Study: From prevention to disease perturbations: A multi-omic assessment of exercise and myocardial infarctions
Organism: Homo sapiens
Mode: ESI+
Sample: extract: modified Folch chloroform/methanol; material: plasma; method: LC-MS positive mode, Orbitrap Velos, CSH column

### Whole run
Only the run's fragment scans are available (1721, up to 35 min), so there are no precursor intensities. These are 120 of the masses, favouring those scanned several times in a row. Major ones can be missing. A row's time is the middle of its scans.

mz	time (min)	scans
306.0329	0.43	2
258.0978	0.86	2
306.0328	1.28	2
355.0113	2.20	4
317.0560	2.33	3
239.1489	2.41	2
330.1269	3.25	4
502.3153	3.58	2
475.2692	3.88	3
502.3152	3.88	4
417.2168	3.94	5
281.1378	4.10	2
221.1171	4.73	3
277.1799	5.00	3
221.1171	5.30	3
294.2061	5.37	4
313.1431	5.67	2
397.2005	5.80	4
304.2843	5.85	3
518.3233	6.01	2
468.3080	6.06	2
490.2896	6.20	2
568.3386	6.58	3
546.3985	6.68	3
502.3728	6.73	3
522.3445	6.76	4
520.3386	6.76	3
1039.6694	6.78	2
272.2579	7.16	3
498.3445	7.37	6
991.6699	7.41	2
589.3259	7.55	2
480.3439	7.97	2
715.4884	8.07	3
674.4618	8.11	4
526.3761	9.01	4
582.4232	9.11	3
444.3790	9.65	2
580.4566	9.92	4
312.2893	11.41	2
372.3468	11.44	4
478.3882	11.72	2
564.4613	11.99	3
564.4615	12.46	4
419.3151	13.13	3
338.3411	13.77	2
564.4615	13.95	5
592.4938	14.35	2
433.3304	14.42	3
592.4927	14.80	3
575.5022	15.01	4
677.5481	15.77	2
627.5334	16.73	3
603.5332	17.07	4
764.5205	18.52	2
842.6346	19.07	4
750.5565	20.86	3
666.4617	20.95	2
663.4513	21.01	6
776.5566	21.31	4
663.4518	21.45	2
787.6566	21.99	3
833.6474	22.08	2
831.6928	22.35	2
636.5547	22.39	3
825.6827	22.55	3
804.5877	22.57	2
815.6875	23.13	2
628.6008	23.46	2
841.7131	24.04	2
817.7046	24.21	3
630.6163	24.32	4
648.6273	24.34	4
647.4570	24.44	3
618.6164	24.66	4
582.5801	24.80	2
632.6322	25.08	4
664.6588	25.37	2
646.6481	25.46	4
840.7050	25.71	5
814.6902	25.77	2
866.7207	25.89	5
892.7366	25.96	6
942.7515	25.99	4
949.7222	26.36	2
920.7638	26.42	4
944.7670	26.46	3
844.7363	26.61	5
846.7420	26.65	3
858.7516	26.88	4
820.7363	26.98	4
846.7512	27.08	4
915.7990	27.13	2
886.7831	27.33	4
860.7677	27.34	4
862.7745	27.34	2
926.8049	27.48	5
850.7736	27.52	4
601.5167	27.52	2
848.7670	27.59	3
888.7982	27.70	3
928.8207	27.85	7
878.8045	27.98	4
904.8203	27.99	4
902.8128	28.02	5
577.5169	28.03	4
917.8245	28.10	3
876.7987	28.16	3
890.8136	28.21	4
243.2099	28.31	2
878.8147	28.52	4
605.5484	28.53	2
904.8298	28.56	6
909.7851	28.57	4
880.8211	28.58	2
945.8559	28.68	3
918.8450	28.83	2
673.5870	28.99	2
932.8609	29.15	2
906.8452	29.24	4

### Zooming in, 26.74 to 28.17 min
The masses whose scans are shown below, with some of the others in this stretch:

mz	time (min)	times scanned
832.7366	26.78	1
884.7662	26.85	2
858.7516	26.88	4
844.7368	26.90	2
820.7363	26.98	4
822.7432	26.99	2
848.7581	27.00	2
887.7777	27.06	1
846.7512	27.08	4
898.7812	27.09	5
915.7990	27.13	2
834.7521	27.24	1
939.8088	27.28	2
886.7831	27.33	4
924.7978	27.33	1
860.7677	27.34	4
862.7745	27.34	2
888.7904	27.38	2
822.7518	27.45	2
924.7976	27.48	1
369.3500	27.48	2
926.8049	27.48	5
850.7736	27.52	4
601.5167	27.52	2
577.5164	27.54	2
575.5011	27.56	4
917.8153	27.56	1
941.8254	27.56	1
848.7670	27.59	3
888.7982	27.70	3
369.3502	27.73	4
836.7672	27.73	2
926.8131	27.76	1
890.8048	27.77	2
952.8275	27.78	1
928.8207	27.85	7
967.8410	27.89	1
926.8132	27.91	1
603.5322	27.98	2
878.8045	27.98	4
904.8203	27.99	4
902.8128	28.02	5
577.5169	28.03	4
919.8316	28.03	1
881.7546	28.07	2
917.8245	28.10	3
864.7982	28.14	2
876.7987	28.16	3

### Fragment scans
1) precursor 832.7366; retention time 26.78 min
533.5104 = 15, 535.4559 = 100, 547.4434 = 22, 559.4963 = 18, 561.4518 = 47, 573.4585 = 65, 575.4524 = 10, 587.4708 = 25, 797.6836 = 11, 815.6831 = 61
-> Tentative composition C52H98NO6+. A better scan would help confirm this.

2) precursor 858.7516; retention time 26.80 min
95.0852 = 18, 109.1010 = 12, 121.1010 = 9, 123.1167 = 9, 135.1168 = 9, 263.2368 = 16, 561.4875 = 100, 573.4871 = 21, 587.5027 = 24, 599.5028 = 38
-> [M+NH4]+ of TG 51:4, C54H96O6 (rule-based lipid annotation).
Peaks:
- 599.5028: C39H67O4+
- 587.5027: C38H67O4+
- 573.4871: C37H65O4+
- 561.4875: C36H65O4+
- 263.2368: C18H31O+
- 135.1168: C10H15+
- 123.1167: C9H15+
- 121.1010: C9H13+
- 109.1010: C8H13+
- 95.0852: C7H11+

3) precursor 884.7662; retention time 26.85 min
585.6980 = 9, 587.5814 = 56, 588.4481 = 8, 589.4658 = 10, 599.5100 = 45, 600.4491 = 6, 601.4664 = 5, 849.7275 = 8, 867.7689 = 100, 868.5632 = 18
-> Ion formula C56H102NO6+; adduct and structure open. Likely class: Glycerolipids.
Peaks:
- 867.7689: C56H101NO5+•

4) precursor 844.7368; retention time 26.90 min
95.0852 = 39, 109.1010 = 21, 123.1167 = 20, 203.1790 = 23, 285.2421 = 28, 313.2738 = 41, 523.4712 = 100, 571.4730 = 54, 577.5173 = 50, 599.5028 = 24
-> [M+NH4]+ of TG 50:4, C53H94O6 (rule-based lipid annotation).
Peaks:
- 599.5028: C39H67O4+
- 577.5173: C37H69O4+
- 571.4730: C37H63O4+
- 523.4712: C33H63O4+
- 313.2738: C19H37O3+
- 285.2421: C17H33O3+
- 203.1790: C15H23+
- 123.1167: C9H15+
- 109.1010: C8H13+
- 95.0852: C7H11+

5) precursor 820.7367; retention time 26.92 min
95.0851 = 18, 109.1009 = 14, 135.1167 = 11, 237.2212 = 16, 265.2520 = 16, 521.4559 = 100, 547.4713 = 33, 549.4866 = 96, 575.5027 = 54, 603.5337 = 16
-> Lipid: TG 48:2 (C51H94O6, [M+NH4]+). Sum composition; the individual chains are not resolved.
Peaks:
- 603.5337: C39H71O4+
- 575.5027: C37H67O4+
- 549.4866: C35H65O4+
- 547.4713: C35H63O4+
- 521.4559: C33H61O4+
- 265.2520: C18H33O+
- 237.2212: C16H29O+
- 135.1167: C10H15+
- 109.1009: C8H13+
- 95.0851: C7H11+

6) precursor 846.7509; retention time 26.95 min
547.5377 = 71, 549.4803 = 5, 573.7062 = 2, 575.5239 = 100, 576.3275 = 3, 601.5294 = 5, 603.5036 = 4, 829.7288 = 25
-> Tentative composition C53H100NO6+.
Peaks:
- 829.7288: C53H97O6+ loss of NH3
- 575.5239: C34H71O6+

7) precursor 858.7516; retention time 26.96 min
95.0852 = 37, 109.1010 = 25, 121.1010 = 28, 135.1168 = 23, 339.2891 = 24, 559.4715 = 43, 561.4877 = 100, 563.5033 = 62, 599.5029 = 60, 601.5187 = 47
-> triacylglycerol; TG 51:4; C54H96O6; [M+NH4]+.
Peaks:
- 601.5187: C39H69O4+
- 599.5029: C39H67O4+
- 563.5033: C36H67O4+
- 561.4877: C36H65O4+
- 559.4715: C36H63O4+
- 339.2891: C21H39O3+
- 135.1168: C10H15+
- 121.1010: C9H13+
- 109.1010: C8H13+
- 95.0852: C7H11+

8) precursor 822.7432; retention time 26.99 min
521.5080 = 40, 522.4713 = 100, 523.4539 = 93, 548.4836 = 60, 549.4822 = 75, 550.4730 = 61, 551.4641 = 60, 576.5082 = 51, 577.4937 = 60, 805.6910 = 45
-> Tentative composition C51H98NO6+. The selected precursor is its M+2 isotope peak.

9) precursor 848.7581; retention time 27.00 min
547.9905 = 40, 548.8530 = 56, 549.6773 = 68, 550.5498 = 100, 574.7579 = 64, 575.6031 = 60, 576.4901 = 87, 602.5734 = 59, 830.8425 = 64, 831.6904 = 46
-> Tentative composition C53H100NO6+. The selected precursor is its M+2 isotope peak.

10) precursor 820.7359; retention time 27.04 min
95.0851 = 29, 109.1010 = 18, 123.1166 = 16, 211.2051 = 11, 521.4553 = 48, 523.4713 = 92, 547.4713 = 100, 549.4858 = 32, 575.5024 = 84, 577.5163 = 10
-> Lipid: TG 48:2 (C51H94O6, [M+NH4]+). Sum composition; the individual chains are not resolved.
Peaks:
- 577.5163: C37H69O4+
- 575.5024: C37H67O4+
- 549.4858: C35H65O4+
- 547.4713: C35H63O4+
- 523.4713: C33H63O4+
- 521.4553: C33H61O4+
- 211.2051: C14H27O+
- 123.1166: C9H15+
- 109.1010: C8H13+
- 95.0851: C7H11+

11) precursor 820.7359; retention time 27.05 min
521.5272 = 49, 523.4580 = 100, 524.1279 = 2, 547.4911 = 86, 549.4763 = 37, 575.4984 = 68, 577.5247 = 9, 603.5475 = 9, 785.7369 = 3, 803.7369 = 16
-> Ion formula C51H98NO6+; adduct and structure open. Likely class: Glycerolipids.
Peaks:
- 803.7369: C51H97NO5+•
- 549.4763: C34H63NO4+•
- 547.4911: C32H67O6+
- 521.5272: C35H69O2+

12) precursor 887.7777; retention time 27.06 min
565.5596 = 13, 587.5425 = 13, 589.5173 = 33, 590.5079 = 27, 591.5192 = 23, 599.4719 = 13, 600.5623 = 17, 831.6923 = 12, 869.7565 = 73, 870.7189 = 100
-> Tentative composition C55H103N2O6+. Another ion of the same compound would help confirm this.

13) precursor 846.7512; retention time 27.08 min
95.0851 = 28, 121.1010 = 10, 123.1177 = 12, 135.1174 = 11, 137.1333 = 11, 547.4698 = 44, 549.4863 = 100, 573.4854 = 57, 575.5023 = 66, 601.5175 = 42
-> Lipid: TG 50:3 (C53H96O6, [M+NH4]+).
Peaks:
- 601.5175: C39H69O4+
- 575.5023: C37H67O4+
- 573.4854: C37H65O4+
- 549.4863: C35H65O4+
- 547.4698: C35H63O4+
- 137.1333: C10H17+
- 135.1174: C10H15+
- 123.1177: C9H15+
- 121.1010: C9H13+
- 95.0851: C7H11+

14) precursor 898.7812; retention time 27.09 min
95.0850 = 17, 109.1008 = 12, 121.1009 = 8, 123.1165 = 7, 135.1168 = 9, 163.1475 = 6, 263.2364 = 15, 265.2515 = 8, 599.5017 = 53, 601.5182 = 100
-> triacylglycerol; TG 54:5; C57H100O6; [M+NH4]+. Sum composition; the individual chains are not resolved.
Peaks:
- 601.5182: C39H69O4+
- 599.5017: C39H67O4+
- 265.2515: C18H33O+
- 263.2364: C18H31O+
- 163.1475: C12H19+
- 135.1168: C10H15+
- 123.1165: C9H15+
- 121.1009: C9H13+
- 109.1008: C8H13+
- 95.0850: C7H11+

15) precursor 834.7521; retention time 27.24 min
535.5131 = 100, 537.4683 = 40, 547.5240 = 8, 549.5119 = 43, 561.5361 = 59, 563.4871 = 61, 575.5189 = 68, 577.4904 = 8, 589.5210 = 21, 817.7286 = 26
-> Tentative composition C52H100NO6+.

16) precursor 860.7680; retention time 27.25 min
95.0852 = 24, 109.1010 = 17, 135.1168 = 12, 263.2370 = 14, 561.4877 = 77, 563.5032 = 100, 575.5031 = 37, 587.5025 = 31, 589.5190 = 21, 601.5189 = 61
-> triacylglycerol; TG 51:3; C54H98O6; [M+NH4]+. Sum composition; the individual chains are not resolved.
Peaks:
- 601.5189: C39H69O4+
- 589.5190: C38H69O4+
- 587.5025: C38H67O4+
- 575.5031: C37H67O4+
- 563.5032: C36H67O4+
- 561.4877: C36H65O4+
- 263.2370: C18H31O+
- 135.1168: C10H15+
- 109.1010: C8H13+
- 95.0852: C7H11+

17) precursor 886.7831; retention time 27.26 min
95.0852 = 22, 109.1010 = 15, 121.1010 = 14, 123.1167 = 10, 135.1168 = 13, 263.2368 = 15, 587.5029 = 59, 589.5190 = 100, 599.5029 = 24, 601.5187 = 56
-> [M+NH4]+ of TG 53:4, C56H100O6 (rule-based lipid annotation).
Peaks:
- 601.5187: C39H69O4+
- 599.5029: C39H67O4+
- 589.5190: C38H69O4+
- 587.5029: C38H67O4+
- 263.2368: C18H31O+
- 135.1168: C10H15+
- 123.1167: C9H15+
- 121.1010: C9H13+
- 109.1010: C8H13+
- 95.0852: C7H11+

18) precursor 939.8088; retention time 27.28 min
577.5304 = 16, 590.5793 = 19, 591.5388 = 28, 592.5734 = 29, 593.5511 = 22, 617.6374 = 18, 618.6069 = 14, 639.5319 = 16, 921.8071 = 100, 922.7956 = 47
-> Tentative composition C59H107N2O6+. Another ion of the same compound would help confirm this.

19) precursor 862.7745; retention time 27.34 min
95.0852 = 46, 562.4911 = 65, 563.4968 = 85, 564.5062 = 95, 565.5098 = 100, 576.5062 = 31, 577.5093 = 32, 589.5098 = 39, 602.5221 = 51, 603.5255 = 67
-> Tentative composition C54H102NO6+. The selected precursor is its M+2 isotope peak.

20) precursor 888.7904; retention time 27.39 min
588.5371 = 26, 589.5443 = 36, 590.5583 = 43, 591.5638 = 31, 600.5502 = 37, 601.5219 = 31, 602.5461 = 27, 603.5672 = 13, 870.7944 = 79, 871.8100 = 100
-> Ion formula C56H104NO6+; adduct and structure open. The selected precursor is its M+2 isotope peak.

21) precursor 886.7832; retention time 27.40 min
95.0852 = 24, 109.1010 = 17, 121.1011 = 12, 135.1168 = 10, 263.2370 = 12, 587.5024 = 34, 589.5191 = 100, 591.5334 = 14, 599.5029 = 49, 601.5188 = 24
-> Level 3: TG 53:4 | C56H100O6 | [M+NH4]+.
Peaks:
- 601.5188: C39H69O4+
- 599.5029: C39H67O4+
- 591.5334: C38H71O4+
- 589.5191: C38H69O4+
- 587.5024: C38H67O4+
- 263.2370: C18H31O+
- 135.1168: C10H15+
- 121.1011: C9H13+
- 109.1010: C8H13+
- 95.0852: C7H11+

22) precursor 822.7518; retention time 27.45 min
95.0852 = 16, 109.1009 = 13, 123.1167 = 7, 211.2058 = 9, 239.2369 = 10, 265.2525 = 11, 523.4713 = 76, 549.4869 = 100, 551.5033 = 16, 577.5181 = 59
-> [M+NH4]+ of TG 48:1, C51H96O6 (rule-based lipid annotation).
Peaks:
- 577.5181: C37H69O4+
- 551.5033: C35H67O4+
- 549.4869: C35H65O4+
- 523.4713: C33H63O4+
- 265.2525: C18H33O+
- 239.2369: C16H31O+
- 211.2058: C14H27O+
- 123.1167: C9H15+
- 109.1009: C8H13+
- 95.0852: C7H11+

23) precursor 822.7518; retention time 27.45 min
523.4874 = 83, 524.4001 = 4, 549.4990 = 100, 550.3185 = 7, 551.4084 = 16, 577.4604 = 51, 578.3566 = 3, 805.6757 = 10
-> Tentative composition C51H100NO6+. Much of the strong signal is not assigned to this ion.

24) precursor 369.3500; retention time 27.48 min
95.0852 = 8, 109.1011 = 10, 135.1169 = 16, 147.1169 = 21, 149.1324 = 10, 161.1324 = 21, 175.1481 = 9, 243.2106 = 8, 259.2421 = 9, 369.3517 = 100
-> Ion formula C27H45+; adduct and structure open. Likely class: Steroids and steroid derivatives.
Peaks:
- 369.3517: C27H45+ precursor
- 259.2421: C19H31+ loss of C8H14
- 243.2106: C18H27+ loss of C9H18
- 175.1481: C13H19+ loss of C14H26
- 161.1324: C12H17+
- 149.1324: C11H17+
- 147.1169: C11H15+
- 135.1169: C10H15+
- 109.1011: C8H13+
- 95.0852: C7H11+

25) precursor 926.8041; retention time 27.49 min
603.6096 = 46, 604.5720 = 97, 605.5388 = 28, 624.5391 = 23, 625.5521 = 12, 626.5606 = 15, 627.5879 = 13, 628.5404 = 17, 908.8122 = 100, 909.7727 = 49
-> Ion formula C59H106NO6+; adduct and structure open. The selected precursor is its M+2 isotope peak.

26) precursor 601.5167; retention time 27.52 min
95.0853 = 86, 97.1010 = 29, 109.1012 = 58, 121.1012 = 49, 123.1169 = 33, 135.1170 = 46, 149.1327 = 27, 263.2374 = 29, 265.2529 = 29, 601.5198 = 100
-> Tentative composition C39H69O4+.
Peaks:
- 601.5198: C39H69O4+ precursor
- 265.2529: C18H33O+
- 263.2374: C18H31O+
- 149.1327: C11H17+
- 135.1170: C10H15+
- 123.1169: C9H15+
- 121.1012: C9H13+
- 109.1012: C8H13+
- 97.1010: C7H13+
- 95.0853: C7H11+

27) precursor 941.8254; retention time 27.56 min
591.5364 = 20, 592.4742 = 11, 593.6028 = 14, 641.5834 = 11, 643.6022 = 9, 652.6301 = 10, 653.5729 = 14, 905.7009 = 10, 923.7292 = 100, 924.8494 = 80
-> Tentative composition C59H109N2O6+. Another ion of the same compound would help confirm this.

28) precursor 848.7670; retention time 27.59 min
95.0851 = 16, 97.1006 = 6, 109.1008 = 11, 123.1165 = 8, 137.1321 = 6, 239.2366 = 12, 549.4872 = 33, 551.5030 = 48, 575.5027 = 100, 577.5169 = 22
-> triacylglycerol; TG 50:2; C53H98O6; [M+NH4]+.
Peaks:
- 577.5169: C37H69O4+
- 575.5027: C37H67O4+
- 551.5030: C35H67O4+
- 549.4872: C35H65O4+
- 239.2366: C16H31O+
- 137.1321: C10H17+
- 123.1165: C9H15+
- 109.1008: C8H13+
- 97.1006: C7H13+
- 95.0851: C7H11+

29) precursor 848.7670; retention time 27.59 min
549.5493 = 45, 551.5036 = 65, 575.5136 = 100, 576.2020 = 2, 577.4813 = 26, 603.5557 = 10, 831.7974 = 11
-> Ion formula C53H102NO6+; adduct and structure open. Likely class: Glycerolipids.
Peaks:
- 603.5557: C36H75O6+
- 577.4813: C36H65O5+
- 551.5036: C35H67O4+

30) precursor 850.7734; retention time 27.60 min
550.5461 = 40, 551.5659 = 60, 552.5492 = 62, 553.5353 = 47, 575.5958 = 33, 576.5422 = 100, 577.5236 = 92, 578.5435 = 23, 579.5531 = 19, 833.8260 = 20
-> Tentative composition C53H102NO6+. The selected precursor is its M+2 isotope peak.

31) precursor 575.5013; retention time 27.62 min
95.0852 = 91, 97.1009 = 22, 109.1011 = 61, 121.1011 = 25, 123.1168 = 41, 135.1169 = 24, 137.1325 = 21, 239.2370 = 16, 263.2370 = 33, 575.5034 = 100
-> Ion formula C37H67O4+; adduct and structure open. Likely class: Glycerolipids.
Peaks:
- 575.5034: C37H67O4+ precursor
- 263.2370: C18H31O+
- 239.2370: C16H31O+
- 137.1325: C10H17+
- 135.1169: C10H15+
- 123.1168: C9H15+
- 121.1011: C9H13+
- 109.1011: C8H13+
- 97.1009: C7H13+
- 95.0852: C7H11+

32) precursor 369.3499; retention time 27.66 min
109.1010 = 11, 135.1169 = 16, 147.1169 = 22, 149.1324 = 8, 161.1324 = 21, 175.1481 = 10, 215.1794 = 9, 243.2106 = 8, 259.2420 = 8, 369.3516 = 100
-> Ion formula C27H45+; adduct and structure open. Likely class: Steroids and steroid derivatives.
Peaks:
- 369.3516: C27H45+ precursor
- 259.2420: C19H31+ loss of C8H14
- 243.2106: C18H27+ loss of C9H18
- 215.1794: C16H23+ loss of C11H22
- 175.1481: C13H19+ loss of C14H26
- 161.1324: C12H17+
- 149.1324: C11H17+
- 147.1169: C11H15+
- 135.1169: C10H15+
- 109.1010: C8H13+

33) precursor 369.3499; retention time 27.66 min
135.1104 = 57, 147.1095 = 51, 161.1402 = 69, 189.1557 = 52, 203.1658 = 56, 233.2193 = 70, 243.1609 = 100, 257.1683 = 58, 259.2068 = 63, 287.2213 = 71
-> Ion formula C27H45+; adduct and structure open. A better scan would help confirm this. Much of the strong signal is not assigned to this ion.

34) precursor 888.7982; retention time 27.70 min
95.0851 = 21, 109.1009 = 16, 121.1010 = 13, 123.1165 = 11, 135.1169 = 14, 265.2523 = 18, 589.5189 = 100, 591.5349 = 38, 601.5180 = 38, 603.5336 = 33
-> triacylglycerol; TG 53:3; C56H102O6; [M+NH4]+.
Peaks:
- 603.5336: C39H71O4+
- 601.5180: C39H69O4+
- 591.5349: C38H71O4+
- 589.5189: C38H69O4+
- 265.2523: C18H33O+
- 135.1169: C10H15+
- 123.1165: C9H15+
- 121.1010: C9H13+
- 109.1009: C8H13+
- 95.0851: C7H11+

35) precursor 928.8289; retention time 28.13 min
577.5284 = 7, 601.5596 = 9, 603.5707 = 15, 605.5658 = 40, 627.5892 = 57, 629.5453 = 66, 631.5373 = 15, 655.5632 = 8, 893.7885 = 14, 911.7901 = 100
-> Ion formula C59H110NO6+; adduct and structure open. A better scan would help confirm this.

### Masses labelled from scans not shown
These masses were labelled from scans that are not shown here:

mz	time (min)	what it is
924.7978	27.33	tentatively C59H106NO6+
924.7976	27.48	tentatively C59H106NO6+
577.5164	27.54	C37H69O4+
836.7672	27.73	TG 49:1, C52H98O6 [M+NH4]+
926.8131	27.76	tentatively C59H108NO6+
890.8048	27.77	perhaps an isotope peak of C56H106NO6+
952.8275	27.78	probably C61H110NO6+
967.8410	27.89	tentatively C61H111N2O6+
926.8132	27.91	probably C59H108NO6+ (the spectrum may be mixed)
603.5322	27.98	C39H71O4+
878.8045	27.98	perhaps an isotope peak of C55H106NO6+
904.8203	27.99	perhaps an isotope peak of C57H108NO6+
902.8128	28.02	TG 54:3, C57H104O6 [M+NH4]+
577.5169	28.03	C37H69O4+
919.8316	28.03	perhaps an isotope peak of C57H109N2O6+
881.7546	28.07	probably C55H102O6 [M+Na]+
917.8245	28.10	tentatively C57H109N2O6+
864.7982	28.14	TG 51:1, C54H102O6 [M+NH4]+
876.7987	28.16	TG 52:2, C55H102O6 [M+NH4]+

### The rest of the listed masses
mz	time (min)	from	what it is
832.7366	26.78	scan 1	tentatively C52H98NO6+
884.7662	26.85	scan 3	C56H102NO6+
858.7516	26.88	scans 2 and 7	TG 51:4, C54H96O6 [M+NH4]+
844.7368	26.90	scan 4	TG 50:4, C53H94O6 [M+NH4]+
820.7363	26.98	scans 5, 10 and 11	TG 48:2, C51H94O6 [M+NH4]+
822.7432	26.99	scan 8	perhaps an isotope peak of C51H98NO6+
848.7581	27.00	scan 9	perhaps an isotope peak of C53H100NO6+
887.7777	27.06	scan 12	tentatively C55H103N2O6+
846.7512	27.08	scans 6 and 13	TG 50:3, C53H96O6 [M+NH4]+
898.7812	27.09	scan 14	TG 54:5, C57H100O6 [M+NH4]+
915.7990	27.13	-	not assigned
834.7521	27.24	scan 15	tentatively C52H100NO6+
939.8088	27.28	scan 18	tentatively C59H107N2O6+
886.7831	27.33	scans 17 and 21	TG 53:4, C56H100O6 [M+NH4]+
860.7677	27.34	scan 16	TG 51:3, C54H98O6 [M+NH4]+
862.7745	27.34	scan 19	perhaps an isotope peak of C54H102NO6+
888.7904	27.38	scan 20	perhaps an isotope peak of C56H104NO6+
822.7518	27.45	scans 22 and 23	TG 48:1, C51H96O6 [M+NH4]+
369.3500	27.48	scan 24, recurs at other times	C27H45+ (perhaps background, or a peak's tail)
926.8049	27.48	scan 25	perhaps an isotope peak of C59H106NO6+
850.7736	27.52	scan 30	perhaps an isotope peak of C53H102NO6+
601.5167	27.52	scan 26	tentatively C39H69O4+
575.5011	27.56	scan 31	C37H67O4+
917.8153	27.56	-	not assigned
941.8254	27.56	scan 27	tentatively C59H109N2O6+
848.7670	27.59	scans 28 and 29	TG 50:2, C53H98O6 [M+NH4]+
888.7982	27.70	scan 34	TG 53:3, C56H102O6 [M+NH4]+
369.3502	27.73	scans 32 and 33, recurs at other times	C27H45+ (perhaps background, or a peak's tail)
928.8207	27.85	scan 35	probably C59H110NO6+